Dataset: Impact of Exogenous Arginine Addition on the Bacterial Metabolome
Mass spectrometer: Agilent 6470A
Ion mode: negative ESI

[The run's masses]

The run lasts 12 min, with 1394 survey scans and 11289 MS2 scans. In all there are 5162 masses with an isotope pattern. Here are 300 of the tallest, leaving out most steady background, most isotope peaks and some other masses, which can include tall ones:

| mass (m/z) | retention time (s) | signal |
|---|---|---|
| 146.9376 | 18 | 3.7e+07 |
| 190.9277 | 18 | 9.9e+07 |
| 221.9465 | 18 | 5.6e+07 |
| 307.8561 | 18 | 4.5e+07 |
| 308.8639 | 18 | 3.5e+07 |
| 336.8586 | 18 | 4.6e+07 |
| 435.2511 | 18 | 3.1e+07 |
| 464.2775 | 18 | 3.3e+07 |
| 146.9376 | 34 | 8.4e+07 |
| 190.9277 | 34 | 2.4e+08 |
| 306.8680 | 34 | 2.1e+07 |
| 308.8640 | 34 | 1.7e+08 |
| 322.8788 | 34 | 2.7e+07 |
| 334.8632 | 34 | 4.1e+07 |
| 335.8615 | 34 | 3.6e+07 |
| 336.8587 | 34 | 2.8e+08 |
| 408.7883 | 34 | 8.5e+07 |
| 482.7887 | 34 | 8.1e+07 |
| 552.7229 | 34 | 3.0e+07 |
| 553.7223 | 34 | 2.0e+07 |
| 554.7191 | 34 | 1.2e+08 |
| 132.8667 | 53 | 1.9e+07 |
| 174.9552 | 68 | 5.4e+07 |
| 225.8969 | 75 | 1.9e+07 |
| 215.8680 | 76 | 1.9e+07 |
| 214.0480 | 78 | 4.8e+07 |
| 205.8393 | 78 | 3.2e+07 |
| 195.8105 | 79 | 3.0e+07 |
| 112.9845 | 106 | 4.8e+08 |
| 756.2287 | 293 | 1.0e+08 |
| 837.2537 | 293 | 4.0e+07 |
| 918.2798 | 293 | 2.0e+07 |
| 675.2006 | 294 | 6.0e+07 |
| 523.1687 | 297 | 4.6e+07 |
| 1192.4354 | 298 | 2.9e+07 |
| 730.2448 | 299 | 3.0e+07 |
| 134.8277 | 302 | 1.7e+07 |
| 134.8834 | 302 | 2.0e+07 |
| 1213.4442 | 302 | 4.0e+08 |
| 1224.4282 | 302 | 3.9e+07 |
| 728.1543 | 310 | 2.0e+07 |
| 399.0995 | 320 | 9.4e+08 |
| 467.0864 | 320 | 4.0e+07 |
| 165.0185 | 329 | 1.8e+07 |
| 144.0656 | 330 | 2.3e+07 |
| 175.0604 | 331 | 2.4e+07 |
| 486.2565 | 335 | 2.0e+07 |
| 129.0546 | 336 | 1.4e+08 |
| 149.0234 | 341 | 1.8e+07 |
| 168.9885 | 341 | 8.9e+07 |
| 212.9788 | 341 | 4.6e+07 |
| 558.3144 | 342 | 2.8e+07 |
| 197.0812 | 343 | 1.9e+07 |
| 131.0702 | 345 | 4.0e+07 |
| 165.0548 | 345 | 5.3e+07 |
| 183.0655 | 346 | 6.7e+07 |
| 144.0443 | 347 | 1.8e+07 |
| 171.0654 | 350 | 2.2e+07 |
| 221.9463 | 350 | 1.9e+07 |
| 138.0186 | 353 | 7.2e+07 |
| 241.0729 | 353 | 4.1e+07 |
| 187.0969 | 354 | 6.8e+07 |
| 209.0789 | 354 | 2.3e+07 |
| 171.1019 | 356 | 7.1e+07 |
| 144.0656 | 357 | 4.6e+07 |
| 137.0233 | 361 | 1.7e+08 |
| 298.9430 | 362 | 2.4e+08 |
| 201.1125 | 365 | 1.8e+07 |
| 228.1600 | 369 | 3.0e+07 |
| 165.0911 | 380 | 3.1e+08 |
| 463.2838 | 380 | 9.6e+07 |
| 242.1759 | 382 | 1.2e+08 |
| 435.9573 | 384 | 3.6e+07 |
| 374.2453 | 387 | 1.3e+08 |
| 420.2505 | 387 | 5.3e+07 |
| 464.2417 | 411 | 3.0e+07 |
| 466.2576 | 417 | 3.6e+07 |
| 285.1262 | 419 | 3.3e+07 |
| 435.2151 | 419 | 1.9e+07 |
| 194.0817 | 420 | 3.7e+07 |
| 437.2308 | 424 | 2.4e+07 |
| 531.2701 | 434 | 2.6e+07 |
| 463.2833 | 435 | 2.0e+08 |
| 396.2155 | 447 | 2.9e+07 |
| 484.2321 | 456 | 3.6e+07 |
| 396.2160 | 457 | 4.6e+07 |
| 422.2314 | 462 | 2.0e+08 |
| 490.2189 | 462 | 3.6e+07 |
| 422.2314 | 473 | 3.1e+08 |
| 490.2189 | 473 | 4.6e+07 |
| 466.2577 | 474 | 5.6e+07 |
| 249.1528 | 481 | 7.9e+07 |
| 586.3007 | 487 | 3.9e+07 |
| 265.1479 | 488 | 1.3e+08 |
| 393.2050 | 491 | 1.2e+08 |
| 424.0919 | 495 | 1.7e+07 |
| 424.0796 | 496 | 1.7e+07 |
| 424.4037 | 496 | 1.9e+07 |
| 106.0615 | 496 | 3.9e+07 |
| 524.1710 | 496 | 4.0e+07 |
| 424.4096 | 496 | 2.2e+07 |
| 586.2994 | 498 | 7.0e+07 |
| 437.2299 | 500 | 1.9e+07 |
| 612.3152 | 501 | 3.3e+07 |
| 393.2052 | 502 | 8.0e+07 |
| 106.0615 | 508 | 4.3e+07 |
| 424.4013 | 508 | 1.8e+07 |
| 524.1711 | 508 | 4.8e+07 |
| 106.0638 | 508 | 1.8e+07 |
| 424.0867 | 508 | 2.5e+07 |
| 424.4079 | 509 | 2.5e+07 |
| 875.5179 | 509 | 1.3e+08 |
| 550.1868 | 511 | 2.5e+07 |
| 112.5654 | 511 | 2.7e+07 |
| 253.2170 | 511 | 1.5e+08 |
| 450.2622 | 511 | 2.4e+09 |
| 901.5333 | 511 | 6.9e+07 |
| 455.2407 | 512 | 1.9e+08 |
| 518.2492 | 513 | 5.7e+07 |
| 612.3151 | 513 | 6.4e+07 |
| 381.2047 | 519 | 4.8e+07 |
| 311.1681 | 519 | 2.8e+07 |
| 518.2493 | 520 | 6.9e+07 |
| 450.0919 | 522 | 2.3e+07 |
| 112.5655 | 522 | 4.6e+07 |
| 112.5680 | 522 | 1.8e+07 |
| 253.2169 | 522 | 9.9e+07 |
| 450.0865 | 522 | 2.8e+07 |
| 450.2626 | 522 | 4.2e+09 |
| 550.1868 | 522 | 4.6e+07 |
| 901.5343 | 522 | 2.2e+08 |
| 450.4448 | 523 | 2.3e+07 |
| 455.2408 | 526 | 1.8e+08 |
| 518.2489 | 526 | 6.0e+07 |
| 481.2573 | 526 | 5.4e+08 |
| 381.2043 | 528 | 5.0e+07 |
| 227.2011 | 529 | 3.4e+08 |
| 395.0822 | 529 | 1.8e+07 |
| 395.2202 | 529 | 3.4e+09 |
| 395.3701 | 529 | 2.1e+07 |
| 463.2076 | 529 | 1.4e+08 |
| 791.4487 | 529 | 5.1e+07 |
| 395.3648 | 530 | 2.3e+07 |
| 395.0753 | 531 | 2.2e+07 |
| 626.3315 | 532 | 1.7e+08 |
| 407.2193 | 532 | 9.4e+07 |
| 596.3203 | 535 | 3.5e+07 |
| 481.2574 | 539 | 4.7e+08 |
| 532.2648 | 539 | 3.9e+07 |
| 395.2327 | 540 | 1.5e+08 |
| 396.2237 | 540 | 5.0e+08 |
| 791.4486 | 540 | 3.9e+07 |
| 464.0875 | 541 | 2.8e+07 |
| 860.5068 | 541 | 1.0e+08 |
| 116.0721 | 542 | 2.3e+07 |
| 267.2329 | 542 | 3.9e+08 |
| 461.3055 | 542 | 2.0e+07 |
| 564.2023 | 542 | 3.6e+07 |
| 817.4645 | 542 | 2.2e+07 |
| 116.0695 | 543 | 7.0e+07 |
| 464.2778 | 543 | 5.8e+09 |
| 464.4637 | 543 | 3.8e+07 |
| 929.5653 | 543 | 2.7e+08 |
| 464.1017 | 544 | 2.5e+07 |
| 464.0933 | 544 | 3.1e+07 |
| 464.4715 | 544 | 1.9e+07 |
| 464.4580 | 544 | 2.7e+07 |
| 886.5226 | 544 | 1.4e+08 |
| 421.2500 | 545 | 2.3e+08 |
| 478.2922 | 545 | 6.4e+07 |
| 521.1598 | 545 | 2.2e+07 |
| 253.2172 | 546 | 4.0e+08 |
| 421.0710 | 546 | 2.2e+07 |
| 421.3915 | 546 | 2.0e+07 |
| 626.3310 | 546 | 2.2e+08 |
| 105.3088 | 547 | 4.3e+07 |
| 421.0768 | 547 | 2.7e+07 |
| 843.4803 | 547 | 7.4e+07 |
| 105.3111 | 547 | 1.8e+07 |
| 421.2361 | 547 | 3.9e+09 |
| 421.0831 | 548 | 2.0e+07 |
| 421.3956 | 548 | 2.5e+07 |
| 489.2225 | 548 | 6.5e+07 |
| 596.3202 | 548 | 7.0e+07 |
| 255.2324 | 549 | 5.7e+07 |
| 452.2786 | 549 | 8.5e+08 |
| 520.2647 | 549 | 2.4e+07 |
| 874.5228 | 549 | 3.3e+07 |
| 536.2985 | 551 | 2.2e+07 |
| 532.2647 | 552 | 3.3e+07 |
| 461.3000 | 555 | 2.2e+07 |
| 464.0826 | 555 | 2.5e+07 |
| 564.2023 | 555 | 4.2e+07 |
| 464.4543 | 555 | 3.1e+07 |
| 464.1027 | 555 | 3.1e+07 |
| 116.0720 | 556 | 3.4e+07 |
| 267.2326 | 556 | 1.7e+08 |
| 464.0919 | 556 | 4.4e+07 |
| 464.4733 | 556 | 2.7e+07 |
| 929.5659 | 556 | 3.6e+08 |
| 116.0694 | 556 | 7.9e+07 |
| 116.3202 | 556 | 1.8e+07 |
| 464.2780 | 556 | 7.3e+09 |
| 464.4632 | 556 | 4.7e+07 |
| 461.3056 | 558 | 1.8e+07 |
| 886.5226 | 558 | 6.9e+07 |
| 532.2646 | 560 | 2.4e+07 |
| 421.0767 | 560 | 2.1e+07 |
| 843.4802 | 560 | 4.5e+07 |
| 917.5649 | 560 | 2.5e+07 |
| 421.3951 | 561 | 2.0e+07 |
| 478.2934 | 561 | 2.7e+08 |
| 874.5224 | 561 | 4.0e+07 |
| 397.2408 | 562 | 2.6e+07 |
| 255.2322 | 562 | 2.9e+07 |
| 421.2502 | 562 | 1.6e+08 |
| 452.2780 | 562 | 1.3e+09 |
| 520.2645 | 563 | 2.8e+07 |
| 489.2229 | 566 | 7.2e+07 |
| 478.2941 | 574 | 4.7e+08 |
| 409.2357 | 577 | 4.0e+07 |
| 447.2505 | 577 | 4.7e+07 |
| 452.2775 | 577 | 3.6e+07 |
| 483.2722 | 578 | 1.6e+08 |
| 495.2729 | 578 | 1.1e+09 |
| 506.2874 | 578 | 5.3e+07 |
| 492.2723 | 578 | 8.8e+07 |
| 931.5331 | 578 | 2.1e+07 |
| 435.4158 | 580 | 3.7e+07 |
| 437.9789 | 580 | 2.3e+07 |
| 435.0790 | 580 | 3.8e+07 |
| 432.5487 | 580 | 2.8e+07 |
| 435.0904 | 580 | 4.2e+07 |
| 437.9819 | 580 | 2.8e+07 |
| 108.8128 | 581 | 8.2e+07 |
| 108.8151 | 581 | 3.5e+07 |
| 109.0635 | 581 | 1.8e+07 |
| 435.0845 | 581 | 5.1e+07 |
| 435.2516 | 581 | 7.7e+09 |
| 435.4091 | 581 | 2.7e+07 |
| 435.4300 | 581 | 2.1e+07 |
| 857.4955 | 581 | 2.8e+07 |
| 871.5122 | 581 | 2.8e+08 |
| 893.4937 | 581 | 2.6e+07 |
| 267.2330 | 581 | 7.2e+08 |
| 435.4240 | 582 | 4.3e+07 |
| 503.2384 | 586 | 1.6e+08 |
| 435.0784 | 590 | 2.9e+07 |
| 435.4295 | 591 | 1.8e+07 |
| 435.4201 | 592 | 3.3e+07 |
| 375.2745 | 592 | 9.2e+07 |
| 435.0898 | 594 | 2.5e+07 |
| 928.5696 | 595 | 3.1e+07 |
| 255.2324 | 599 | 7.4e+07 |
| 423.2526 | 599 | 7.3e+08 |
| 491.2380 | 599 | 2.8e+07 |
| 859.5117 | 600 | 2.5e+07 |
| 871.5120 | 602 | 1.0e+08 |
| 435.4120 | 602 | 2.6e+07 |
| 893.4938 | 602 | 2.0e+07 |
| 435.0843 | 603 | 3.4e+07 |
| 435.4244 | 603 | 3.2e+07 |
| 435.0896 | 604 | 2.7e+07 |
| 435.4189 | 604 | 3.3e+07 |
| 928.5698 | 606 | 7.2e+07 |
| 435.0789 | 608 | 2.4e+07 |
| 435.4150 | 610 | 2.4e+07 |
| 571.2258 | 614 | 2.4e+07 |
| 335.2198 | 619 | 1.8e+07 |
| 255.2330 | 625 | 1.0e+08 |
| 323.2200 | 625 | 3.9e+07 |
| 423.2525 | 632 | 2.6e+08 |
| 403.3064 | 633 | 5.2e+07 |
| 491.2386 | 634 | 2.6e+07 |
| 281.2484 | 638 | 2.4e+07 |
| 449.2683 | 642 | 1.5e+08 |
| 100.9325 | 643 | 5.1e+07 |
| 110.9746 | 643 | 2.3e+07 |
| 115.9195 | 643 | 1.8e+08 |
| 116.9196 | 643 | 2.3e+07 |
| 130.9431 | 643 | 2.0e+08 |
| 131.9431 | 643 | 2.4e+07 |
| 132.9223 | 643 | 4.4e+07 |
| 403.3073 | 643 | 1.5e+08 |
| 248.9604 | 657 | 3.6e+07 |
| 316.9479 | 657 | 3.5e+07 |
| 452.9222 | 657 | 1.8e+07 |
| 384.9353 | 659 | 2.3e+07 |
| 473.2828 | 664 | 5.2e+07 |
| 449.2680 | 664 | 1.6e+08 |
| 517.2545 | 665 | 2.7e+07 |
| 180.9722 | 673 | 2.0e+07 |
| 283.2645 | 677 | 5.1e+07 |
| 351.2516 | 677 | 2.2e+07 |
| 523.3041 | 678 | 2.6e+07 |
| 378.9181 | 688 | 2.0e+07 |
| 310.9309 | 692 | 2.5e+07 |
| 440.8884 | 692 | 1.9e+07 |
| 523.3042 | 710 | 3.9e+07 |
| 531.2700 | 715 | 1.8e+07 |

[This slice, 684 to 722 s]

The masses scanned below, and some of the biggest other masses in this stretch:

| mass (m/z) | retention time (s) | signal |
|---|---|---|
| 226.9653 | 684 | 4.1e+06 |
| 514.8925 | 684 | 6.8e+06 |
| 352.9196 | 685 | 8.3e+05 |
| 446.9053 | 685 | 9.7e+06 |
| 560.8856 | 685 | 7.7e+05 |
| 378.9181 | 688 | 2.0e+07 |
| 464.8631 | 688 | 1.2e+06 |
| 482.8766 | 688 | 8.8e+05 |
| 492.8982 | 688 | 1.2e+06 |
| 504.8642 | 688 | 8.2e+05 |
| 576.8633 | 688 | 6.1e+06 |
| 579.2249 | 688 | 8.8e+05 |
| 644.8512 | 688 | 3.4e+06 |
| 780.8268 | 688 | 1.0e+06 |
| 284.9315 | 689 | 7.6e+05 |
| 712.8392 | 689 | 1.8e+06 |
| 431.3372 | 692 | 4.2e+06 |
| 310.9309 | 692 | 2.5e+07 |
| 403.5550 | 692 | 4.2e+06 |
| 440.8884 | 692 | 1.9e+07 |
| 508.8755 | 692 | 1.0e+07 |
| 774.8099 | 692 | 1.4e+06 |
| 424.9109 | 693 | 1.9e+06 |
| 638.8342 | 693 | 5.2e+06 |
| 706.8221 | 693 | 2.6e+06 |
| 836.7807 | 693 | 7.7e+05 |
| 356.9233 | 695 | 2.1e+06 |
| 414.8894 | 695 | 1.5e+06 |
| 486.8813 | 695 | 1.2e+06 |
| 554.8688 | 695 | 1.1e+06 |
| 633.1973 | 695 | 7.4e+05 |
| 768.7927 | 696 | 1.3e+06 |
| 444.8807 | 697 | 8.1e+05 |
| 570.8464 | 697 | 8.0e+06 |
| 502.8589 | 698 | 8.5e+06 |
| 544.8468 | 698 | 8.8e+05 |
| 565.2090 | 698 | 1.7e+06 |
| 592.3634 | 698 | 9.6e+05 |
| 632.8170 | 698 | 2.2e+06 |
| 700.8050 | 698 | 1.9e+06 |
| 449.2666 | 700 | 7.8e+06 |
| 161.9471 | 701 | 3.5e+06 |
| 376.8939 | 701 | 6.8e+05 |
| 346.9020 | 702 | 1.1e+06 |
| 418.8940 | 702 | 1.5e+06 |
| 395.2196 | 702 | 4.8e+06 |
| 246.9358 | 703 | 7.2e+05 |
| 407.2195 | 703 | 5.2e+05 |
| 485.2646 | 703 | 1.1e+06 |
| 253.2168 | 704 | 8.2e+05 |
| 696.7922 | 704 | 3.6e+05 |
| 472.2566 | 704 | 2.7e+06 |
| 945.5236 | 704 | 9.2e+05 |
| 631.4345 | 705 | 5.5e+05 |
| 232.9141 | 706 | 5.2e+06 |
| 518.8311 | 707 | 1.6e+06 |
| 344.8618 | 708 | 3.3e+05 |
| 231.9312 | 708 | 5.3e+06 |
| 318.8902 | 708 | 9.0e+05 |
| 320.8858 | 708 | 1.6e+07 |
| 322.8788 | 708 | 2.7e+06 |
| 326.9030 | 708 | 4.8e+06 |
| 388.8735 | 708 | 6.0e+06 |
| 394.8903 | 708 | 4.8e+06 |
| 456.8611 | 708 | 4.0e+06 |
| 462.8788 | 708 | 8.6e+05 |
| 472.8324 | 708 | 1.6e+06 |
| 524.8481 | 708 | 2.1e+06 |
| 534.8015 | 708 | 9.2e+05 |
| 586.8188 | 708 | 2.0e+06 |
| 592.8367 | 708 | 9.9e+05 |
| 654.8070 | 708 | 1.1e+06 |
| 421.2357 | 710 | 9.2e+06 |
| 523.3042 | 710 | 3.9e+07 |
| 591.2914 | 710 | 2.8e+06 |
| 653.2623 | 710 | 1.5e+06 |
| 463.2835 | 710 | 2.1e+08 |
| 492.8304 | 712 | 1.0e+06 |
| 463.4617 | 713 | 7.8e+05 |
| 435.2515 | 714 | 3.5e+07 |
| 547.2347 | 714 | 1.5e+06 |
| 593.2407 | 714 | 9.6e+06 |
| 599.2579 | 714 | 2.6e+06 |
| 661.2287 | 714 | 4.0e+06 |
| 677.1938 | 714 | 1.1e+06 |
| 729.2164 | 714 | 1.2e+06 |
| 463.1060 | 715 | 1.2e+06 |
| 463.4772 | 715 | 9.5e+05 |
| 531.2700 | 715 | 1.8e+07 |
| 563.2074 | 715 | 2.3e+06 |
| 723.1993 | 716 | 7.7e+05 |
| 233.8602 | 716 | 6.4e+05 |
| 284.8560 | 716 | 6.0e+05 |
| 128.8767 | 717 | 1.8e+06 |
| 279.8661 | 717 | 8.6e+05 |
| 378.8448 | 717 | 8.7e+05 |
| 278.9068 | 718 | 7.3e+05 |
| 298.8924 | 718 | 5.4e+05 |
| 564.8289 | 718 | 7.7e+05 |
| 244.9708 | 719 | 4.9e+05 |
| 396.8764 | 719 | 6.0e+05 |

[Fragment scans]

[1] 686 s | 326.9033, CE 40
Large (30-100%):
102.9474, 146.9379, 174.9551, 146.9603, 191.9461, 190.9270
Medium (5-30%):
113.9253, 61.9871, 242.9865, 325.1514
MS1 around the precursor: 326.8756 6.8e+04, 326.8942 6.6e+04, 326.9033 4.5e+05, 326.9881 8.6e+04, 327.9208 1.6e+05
Reads as inorganic or metal-containing ion. Confidence 0.80.

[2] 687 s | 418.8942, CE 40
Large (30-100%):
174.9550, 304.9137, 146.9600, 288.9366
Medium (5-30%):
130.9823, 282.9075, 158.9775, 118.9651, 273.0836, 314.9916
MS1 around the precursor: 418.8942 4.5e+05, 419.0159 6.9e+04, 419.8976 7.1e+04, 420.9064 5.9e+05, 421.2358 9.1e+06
Reads as inorganic or metal-containing ion. Confidence 0.80.

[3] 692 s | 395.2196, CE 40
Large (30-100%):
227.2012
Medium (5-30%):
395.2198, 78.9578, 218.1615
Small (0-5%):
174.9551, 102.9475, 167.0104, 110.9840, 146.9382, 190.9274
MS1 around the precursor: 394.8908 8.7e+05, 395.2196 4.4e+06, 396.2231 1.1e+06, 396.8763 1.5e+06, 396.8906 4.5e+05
Likely formula C18H37O7P ([M-H]-, ion C18H36O7P-). Confidence 0.98. Class: Glycerophospholipids.
Peak assignments:
- m/z 395.2198 C18H36O7P- precursor
- m/z 227.2012 C14H27O2-
- m/z 167.0104 C4H8O5P-
- m/z 110.9840 CH4O4P-
- m/z 78.9578 O3P-
Candidates for C18H37O7P [M-H]-, with the chance of each:
- CCCCCCCCCCCCCC(=O)OCC(O)COP(=O)(O)OC (in silico) 0.14
- (2-methoxy-3-phosphonooxypropyl) tetradecanoate, CCCCCCCCCCCCCC(=O)OCC(COP(=O)(O)O)OC 0.05
- CCCCCCCCCCCCCC(=O)OC(CO)COP(=O)(O)OC (in silico) 0.04
- none of these 0.77

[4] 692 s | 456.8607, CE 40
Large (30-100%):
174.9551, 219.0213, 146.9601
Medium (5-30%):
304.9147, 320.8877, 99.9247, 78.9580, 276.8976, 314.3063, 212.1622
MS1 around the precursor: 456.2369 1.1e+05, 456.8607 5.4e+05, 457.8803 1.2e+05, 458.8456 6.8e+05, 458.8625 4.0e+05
Reads as inorganic or metal-containing ion. Confidence 0.80.

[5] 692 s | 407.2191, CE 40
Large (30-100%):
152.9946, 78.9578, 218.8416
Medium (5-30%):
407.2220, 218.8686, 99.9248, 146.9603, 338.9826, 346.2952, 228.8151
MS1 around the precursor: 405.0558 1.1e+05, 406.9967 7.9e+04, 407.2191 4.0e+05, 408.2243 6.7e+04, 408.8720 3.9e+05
Tentatively the lipid LPA 16:1 (C19H37O7P, [M-H]-). Confidence 0.56.
Peak assignments:
- m/z 407.2220 C19H36O7P- precursor
- m/z 152.9946 C3H6O5P-
- m/z 78.9578 O3P-

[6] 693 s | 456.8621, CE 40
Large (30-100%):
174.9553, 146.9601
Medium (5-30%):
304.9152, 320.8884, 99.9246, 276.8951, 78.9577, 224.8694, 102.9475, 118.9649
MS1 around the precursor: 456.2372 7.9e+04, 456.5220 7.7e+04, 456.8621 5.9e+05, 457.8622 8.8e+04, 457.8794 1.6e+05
Reads as inorganic or metal-containing ion. Confidence 0.80.

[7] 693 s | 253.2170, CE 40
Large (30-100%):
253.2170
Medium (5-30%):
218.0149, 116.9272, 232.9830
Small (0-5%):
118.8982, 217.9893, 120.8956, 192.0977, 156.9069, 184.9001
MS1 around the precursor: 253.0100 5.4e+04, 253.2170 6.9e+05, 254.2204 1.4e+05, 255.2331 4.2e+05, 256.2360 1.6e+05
Composition C16H29O2-; not identified further. A better scan would help confirm this.

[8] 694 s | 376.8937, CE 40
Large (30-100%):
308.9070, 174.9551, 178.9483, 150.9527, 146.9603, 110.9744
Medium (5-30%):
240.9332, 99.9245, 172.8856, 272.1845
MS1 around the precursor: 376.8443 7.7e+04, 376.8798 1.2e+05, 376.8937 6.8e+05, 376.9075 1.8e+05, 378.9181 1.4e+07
Reads as inorganic or metal-containing ion. Confidence 0.80.

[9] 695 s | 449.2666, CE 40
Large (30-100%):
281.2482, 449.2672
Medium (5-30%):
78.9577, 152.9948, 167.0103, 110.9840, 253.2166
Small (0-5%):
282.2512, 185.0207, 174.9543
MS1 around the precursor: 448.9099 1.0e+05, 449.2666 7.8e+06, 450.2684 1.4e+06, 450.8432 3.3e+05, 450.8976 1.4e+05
Likely formula C22H43O7P ([M-H]-, ion C22H42O7P-). Confidence 0.99. Class: Glycerophospholipids.
Peak assignments:
- m/z 449.2672 C22H42O7P- precursor
- m/z 281.2482 C18H33O2-
- m/z 253.2166 C16H29O2-
- m/z 167.0103 C4H8O5P-
- m/z 152.9948 C3H6O5P-
- m/z 110.9840 CH4O4P-
- m/z 78.9577 O3P-
Candidates for C22H43O7P [M-H]-, with the chance of each:
- CCCCCCCCC=CCCCCCCCC(=O)OCC(O)COP(=O)(O)OC 0.52
- (2-methoxy-3-phosphonooxypropyl) (Z)-octadec-9-enoate, CCCCCCCCC=CCCCCCCCC(=O)OCC(COP(=O)(O)O)OC 0.07
- CCCCCCCCC=CCCCCCCCC(=O)OC(CO)COP(=O)(O)OC 0.05
- none of these 0.36

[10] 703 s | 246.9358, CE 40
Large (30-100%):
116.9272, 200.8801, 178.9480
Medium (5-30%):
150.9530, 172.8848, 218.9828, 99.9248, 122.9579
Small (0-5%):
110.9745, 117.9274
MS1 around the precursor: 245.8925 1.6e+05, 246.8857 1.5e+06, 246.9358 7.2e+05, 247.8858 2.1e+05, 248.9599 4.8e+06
Reads as inorganic or metal-containing ion. Confidence 0.80. The spectrum may be mixed.

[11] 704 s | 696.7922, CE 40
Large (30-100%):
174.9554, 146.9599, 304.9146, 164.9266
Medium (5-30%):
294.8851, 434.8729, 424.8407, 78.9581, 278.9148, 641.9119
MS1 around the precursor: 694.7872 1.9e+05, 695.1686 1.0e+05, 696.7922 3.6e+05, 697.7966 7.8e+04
Reads as inorganic or metal-containing ion. Confidence 0.65.

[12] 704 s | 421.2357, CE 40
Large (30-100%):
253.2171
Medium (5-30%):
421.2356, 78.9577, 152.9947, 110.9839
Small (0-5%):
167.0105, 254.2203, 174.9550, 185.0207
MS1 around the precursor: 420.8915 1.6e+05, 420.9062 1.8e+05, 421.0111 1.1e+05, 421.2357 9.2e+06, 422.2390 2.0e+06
Composition C20H38O7P-; not identified further. Confidence 0.97. Class: Glycerophospholipids.
Peak assignments:
- m/z 421.2356 C20H38O7P- precursor
- m/z 253.2171 C16H29O2-
- m/z 167.0105 C4H8O5P-
- m/z 152.9947 C3H6O5P-
- m/z 110.9839 CH4O4P-
- m/z 78.9577 O3P-

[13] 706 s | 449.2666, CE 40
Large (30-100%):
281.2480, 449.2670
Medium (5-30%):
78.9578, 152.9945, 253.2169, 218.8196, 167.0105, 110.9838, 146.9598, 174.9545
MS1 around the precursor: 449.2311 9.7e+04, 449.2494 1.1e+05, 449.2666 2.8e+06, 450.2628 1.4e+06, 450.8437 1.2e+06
Likely formula C22H43O7P ([M-H]-, ion C22H42O7P-). Confidence 0.97. Class: Glycerophospholipids.
Peak assignments:
- m/z 449.2670 C22H42O7P- precursor
- m/z 281.2480 C18H33O2-
- m/z 253.2169 C16H29O2-
- m/z 167.0105 C4H8O5P-
- m/z 152.9945 C3H6O5P-
- m/z 110.9838 CH4O4P-
- m/z 78.9578 O3P-
Candidates for C22H43O7P [M-H]-, with the chance of each:
- CCCCCCCCC=CCCCCCCCC(=O)OCC(O)COP(=O)(O)OC 0.52
- (2-methoxy-3-phosphonooxypropyl) (Z)-octadec-9-enoate, CCCCCCCCC=CCCCCCCCC(=O)OCC(COP(=O)(O)O)OC 0.07
- CCCCCCCCC=CCCCCCCCC(=O)OC(CO)COP(=O)(O)OC 0.05
- none of these 0.36

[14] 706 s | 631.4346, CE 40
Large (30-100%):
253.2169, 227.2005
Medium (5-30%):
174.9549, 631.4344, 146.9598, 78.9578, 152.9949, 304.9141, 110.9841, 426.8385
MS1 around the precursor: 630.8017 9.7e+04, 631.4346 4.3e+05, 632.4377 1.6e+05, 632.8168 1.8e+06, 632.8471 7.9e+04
Fragments are those of a phosphatidic acid. Mass fits PA 31:1, C34H65O8P, as [M-H]-. Only the total of carbons and double bonds is known.
Peak assignments:
- m/z 631.4344 C34H64O8P- precursor
- m/z 253.2169 C16H29O2-
- m/z 227.2005 C14H27O2-
- m/z 152.9949 C3H6O5P-
- m/z 110.9841 CH4O4P-
- m/z 78.9578 O3P-

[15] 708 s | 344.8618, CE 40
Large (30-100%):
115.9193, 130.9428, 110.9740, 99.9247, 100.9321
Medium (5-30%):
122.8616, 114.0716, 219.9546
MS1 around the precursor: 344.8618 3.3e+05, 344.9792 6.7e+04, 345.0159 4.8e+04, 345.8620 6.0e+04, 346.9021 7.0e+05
Reads as inorganic or metal-containing ion. Confidence 0.80.

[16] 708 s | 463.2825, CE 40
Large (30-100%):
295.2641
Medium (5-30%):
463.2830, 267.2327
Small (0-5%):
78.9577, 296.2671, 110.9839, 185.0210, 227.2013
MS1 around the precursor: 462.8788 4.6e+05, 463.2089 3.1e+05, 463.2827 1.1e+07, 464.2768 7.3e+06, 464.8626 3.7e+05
Likely formula C23H45O7P ([M-H]-, ion C23H44O7P-). Confidence 0.93. Class: Glycerophospholipids.
Peak assignments:
- m/z 463.2830 C23H44O7P- precursor
- m/z 295.2641 C19H35O2-
- m/z 267.2327 C17H31O2-
- m/z 78.9577 O3P-

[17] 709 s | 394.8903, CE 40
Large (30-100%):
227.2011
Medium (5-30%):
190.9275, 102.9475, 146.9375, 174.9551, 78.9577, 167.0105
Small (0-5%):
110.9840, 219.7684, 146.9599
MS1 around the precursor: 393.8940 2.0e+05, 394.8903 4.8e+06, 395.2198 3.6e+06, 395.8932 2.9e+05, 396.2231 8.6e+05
Reads as inorganic or metal-containing ion. A better scan would help confirm this. Confidence 0.78.

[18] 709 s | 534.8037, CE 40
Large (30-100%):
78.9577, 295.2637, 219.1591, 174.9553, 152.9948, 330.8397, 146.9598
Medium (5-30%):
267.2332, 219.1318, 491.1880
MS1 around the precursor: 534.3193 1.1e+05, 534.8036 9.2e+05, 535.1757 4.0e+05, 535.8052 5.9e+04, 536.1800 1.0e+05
Reads as inorganic or metal-containing ion. A better scan would help confirm this. Confidence 0.78.

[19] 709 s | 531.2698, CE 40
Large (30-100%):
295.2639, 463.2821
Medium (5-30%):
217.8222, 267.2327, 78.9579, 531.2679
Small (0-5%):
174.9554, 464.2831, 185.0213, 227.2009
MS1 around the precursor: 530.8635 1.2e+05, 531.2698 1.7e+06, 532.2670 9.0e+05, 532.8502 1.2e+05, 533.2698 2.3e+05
Composition C24H45NaO9P-; not identified further. Confidence 0.92. Class: Glycerophospholipids. This ion alone may not settle the call.
Peak assignments:
- m/z 531.2679 C24H45NaO9P- precursor
- m/z 463.2821 C23H44O7P-
- m/z 295.2639 C19H35O2-
- m/z 267.2327 C17H31O2-
- m/z 78.9579 O3P-

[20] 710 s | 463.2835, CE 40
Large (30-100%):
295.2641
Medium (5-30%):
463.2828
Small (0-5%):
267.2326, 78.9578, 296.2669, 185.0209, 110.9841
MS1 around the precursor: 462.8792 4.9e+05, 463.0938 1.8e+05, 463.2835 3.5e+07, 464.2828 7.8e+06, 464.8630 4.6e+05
Likely formula C23H45O7P ([M-H]-, ion C23H44O7P-). Confidence 0.94. Class: Glycerophospholipids.
Peak assignments:
- m/z 463.2828 C23H44O7P- precursor
- m/z 295.2641 C19H35O2-

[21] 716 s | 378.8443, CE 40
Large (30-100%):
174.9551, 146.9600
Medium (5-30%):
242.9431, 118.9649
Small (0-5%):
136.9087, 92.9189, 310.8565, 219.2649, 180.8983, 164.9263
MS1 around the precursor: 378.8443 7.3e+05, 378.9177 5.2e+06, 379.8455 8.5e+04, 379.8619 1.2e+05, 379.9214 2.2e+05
Reads as inorganic or metal-containing ion. Confidence 0.80. The spectrum may be mixed.

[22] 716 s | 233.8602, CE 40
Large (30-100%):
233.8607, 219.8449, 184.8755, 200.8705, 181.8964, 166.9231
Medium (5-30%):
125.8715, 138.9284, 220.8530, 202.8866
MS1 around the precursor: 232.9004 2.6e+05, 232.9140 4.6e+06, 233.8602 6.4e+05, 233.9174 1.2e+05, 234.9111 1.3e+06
Reads as inorganic or metal-containing ion. Confidence 0.80.

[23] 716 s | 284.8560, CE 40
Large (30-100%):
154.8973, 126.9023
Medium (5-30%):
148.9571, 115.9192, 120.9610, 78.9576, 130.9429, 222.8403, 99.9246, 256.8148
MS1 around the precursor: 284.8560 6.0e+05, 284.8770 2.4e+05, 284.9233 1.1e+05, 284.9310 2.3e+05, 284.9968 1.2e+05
Reads as inorganic or metal-containing ion. Confidence 0.80. The spectrum may be mixed.

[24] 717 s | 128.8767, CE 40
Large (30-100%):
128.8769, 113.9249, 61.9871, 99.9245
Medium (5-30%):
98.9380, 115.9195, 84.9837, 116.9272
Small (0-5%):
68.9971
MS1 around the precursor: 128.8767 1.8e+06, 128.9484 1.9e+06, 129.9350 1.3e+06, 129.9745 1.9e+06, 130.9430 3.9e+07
Reads as inorganic or metal-containing ion. Confidence 0.80. The spectrum may be mixed.

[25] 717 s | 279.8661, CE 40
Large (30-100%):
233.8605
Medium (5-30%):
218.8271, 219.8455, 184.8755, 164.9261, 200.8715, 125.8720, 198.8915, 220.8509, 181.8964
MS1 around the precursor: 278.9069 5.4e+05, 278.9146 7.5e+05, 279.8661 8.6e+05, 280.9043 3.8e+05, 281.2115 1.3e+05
Reads as inorganic or metal-containing ion. Confidence 0.80.

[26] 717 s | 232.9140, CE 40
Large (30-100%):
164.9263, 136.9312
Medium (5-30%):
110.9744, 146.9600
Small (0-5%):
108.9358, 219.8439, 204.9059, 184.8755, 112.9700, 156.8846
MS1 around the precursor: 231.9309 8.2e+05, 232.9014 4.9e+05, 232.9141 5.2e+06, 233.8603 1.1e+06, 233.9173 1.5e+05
Reads as inorganic or metal-containing ion. Confidence 0.80.

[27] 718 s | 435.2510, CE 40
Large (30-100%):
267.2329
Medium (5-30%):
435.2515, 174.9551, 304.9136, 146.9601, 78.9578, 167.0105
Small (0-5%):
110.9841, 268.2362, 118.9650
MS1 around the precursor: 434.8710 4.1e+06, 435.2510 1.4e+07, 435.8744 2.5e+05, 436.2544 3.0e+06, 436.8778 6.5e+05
Likely formula C21H41O7P ([M-H]-, ion C21H40O7P-). Confidence 0.80. Class: Glycerophospholipids.
Peak assignments:
- m/z 435.2515 C21H40O7P- precursor
- m/z 267.2329 C17H31O2-
- m/z 167.0105 C4H8O5P-
- m/z 110.9841 CH4O4P-
- m/z 78.9578 O3P-
Candidates for C21H41O7P [M-H]-, with the chance of each:
- CCCCCCCC=CCCCCCCCC(=O)OCC(O)COP(=O)(O)OC (in silico) 0.15
- none of these 0.85

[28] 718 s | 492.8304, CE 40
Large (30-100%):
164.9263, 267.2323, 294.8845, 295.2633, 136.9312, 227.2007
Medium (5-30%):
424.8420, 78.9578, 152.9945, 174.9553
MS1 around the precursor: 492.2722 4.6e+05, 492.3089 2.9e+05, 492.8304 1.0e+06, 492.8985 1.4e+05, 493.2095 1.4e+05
Reads as inorganic or metal-containing ion. Confidence 0.80. The spectrum may be mixed.

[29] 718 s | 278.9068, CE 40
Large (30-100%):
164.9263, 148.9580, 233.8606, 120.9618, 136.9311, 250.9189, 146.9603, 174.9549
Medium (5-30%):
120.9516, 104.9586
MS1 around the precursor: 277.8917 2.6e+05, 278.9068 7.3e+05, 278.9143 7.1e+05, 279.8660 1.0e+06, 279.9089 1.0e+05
Reads as inorganic or metal-containing ion. Confidence 0.80.

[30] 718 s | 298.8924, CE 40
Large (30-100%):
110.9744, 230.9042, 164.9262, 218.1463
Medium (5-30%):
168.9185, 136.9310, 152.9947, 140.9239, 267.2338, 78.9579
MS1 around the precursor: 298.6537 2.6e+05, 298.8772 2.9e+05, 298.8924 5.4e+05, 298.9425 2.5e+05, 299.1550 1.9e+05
Reads as inorganic or metal-containing ion. Confidence 0.80. The spectrum may be mixed.

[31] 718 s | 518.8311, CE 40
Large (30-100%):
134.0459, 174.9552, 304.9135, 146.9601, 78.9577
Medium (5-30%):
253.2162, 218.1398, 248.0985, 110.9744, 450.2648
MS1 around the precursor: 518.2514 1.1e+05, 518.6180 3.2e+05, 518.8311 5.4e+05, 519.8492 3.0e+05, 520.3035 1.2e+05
Reads as inorganic or metal-containing ion. A better scan would help confirm this. Confidence 0.78.

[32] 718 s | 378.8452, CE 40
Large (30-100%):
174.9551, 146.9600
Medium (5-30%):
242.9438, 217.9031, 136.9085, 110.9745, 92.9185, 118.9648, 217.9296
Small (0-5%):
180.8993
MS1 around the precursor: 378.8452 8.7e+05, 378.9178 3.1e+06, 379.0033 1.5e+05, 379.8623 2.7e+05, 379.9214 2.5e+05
Reads as inorganic or metal-containing ion. Confidence 0.80. The spectrum may be mixed.

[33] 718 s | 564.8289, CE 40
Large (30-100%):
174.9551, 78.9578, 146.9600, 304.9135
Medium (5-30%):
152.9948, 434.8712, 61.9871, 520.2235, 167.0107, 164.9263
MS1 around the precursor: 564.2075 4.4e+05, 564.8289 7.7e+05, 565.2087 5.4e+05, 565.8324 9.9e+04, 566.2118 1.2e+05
Reads as inorganic or metal-containing ion. Confidence 0.80. The spectrum may be mixed.

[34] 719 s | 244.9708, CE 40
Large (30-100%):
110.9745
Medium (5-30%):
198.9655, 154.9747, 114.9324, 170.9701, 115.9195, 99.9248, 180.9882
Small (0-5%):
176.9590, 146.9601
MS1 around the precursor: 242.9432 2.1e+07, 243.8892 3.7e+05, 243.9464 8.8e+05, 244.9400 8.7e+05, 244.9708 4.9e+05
Reads as inorganic or metal-containing ion. Confidence 0.65. The spectrum may be mixed.

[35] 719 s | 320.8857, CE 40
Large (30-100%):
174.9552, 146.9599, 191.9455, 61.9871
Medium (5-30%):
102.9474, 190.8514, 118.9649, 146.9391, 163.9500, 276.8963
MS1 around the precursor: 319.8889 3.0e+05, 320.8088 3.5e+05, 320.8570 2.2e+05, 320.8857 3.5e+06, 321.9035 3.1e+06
Reads as inorganic or metal-containing ion. Confidence 0.80.

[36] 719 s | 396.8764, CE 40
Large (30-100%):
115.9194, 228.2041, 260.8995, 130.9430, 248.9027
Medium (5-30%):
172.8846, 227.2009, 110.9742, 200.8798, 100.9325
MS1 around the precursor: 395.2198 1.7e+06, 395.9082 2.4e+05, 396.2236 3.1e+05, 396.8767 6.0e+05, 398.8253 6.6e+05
Reads as inorganic or metal-containing ion. Confidence 0.80.

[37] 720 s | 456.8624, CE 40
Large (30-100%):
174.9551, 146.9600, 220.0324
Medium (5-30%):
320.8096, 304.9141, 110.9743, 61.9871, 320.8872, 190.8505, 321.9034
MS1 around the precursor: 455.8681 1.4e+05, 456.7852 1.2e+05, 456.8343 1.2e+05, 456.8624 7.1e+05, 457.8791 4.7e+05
Reads as inorganic or metal-containing ion. Confidence 0.80.

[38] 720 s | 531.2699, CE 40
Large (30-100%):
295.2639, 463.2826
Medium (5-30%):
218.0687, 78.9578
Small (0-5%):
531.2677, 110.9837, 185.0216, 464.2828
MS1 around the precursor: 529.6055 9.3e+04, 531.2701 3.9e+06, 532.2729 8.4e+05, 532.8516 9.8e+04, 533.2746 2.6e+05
Likely formula C23H45O7P ([M-H+HCOONa]-, ion C24H45NaO9P-). Confidence 0.88. Class: Glycerophospholipids. This ion alone may not settle the call.
Peak assignments:
- m/z 531.2677 C24H45NaO9P- precursor
- m/z 463.2826 C23H44O7P-
- m/z 295.2639 C19H35O2-
- m/z 78.9578 O3P-

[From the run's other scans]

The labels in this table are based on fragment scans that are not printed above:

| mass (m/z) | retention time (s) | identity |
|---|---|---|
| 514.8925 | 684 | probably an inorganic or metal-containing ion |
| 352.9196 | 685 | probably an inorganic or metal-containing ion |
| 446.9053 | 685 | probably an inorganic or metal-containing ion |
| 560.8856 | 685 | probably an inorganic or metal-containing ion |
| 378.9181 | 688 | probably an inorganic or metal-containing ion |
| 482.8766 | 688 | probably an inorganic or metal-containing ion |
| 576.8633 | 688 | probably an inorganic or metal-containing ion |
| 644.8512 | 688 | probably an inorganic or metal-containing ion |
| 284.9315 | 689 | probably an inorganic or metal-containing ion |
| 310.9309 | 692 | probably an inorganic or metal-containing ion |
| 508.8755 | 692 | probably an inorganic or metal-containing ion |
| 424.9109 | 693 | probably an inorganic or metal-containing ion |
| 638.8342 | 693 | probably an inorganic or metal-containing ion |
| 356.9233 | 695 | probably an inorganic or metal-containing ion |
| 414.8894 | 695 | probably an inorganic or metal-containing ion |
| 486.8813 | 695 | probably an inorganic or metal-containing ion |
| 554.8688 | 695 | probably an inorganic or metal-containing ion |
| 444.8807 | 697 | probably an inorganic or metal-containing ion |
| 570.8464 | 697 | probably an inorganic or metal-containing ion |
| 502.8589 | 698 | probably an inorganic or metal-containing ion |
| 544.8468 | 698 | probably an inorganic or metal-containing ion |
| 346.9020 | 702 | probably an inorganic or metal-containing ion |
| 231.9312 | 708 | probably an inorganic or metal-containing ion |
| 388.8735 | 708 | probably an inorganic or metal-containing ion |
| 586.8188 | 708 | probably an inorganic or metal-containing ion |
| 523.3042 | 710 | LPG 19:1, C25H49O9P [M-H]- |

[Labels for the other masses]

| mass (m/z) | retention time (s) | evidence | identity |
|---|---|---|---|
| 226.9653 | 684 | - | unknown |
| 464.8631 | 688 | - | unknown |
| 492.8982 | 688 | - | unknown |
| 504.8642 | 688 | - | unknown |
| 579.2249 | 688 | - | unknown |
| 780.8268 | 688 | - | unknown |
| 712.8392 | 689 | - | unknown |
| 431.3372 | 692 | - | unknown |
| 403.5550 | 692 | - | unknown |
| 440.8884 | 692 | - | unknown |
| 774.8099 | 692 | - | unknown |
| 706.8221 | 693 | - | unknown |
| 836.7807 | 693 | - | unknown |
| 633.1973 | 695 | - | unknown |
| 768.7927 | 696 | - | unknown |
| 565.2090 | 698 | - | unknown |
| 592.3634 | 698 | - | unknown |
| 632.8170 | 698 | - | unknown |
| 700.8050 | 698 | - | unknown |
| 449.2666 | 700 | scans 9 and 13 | probably C22H43O7P [M-H]- |
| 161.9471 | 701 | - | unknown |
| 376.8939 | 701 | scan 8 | probably an inorganic or metal-containing ion |
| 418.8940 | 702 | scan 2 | probably an inorganic or metal-containing ion |
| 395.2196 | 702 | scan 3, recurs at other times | probably C18H37O7P [M-H]- (perhaps background, or a peak's tail) |
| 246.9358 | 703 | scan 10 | probably an inorganic or metal-containing ion |
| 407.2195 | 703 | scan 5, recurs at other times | tentatively LPA 16:1, C19H37O7P [M-H]- (perhaps background, or a peak's tail) |
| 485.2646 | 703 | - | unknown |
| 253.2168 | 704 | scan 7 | probably C16H29O2- |
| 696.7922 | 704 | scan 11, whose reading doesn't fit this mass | unknown |
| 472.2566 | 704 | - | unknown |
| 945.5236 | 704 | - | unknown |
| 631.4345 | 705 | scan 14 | PA 31:1, C34H65O8P [M-H]- |
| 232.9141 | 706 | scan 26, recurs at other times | probably an inorganic or metal-containing ion (perhaps background, or a peak's tail) |
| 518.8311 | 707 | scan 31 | probably an inorganic or metal-containing ion |
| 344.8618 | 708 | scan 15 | probably an inorganic or metal-containing ion |
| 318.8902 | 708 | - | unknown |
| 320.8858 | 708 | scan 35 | probably an inorganic or metal-containing ion |
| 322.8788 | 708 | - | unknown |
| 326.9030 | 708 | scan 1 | probably an inorganic or metal-containing ion |
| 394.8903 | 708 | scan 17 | probably an inorganic or metal-containing ion |
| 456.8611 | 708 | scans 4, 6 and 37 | probably an inorganic or metal-containing ion |
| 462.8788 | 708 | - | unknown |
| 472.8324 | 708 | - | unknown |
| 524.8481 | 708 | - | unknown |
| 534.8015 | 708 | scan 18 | probably an inorganic or metal-containing ion |
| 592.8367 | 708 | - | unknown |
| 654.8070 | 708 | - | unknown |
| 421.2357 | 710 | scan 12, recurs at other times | C20H38O7P- (perhaps background, or a peak's tail) |
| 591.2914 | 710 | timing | probably [M-H+HCOONa]- of the molecule that gives 523.3042 (LPG 19:1) |
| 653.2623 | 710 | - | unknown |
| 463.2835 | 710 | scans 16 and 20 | probably C23H45O7P [M-H]- |
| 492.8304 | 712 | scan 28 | probably an inorganic or metal-containing ion |
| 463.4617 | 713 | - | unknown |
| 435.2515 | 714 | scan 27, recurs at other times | probably C21H41O7P [M-H]- (perhaps background, or a peak's tail) |
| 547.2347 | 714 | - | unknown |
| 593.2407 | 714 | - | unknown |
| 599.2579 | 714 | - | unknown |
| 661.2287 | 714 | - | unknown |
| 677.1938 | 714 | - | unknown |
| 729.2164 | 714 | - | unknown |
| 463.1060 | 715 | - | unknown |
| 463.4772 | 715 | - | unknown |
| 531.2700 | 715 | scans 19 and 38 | probably C23H45O7P [M-H+HCOONa]- |
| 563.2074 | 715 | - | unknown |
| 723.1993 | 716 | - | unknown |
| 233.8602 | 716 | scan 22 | probably an inorganic or metal-containing ion |
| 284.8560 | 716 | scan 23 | probably an inorganic or metal-containing ion |
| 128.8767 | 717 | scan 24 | probably an inorganic or metal-containing ion |
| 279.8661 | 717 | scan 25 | probably an inorganic or metal-containing ion |
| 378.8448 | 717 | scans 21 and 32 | probably an inorganic or metal-containing ion |
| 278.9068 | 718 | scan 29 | probably an inorganic or metal-containing ion |
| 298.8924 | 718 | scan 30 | probably an inorganic or metal-containing ion |
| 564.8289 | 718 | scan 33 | probably an inorganic or metal-containing ion |
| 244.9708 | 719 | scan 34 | probably an inorganic or metal-containing ion |
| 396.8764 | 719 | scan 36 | probably an inorganic or metal-containing ion |

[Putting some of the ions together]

- At 710 s, 2 masses probably come from one molecule, LPG 19:1 (C25H49O9P): 523.3042 [M-H]- and 591.2914 [M-H+HCOONa]-.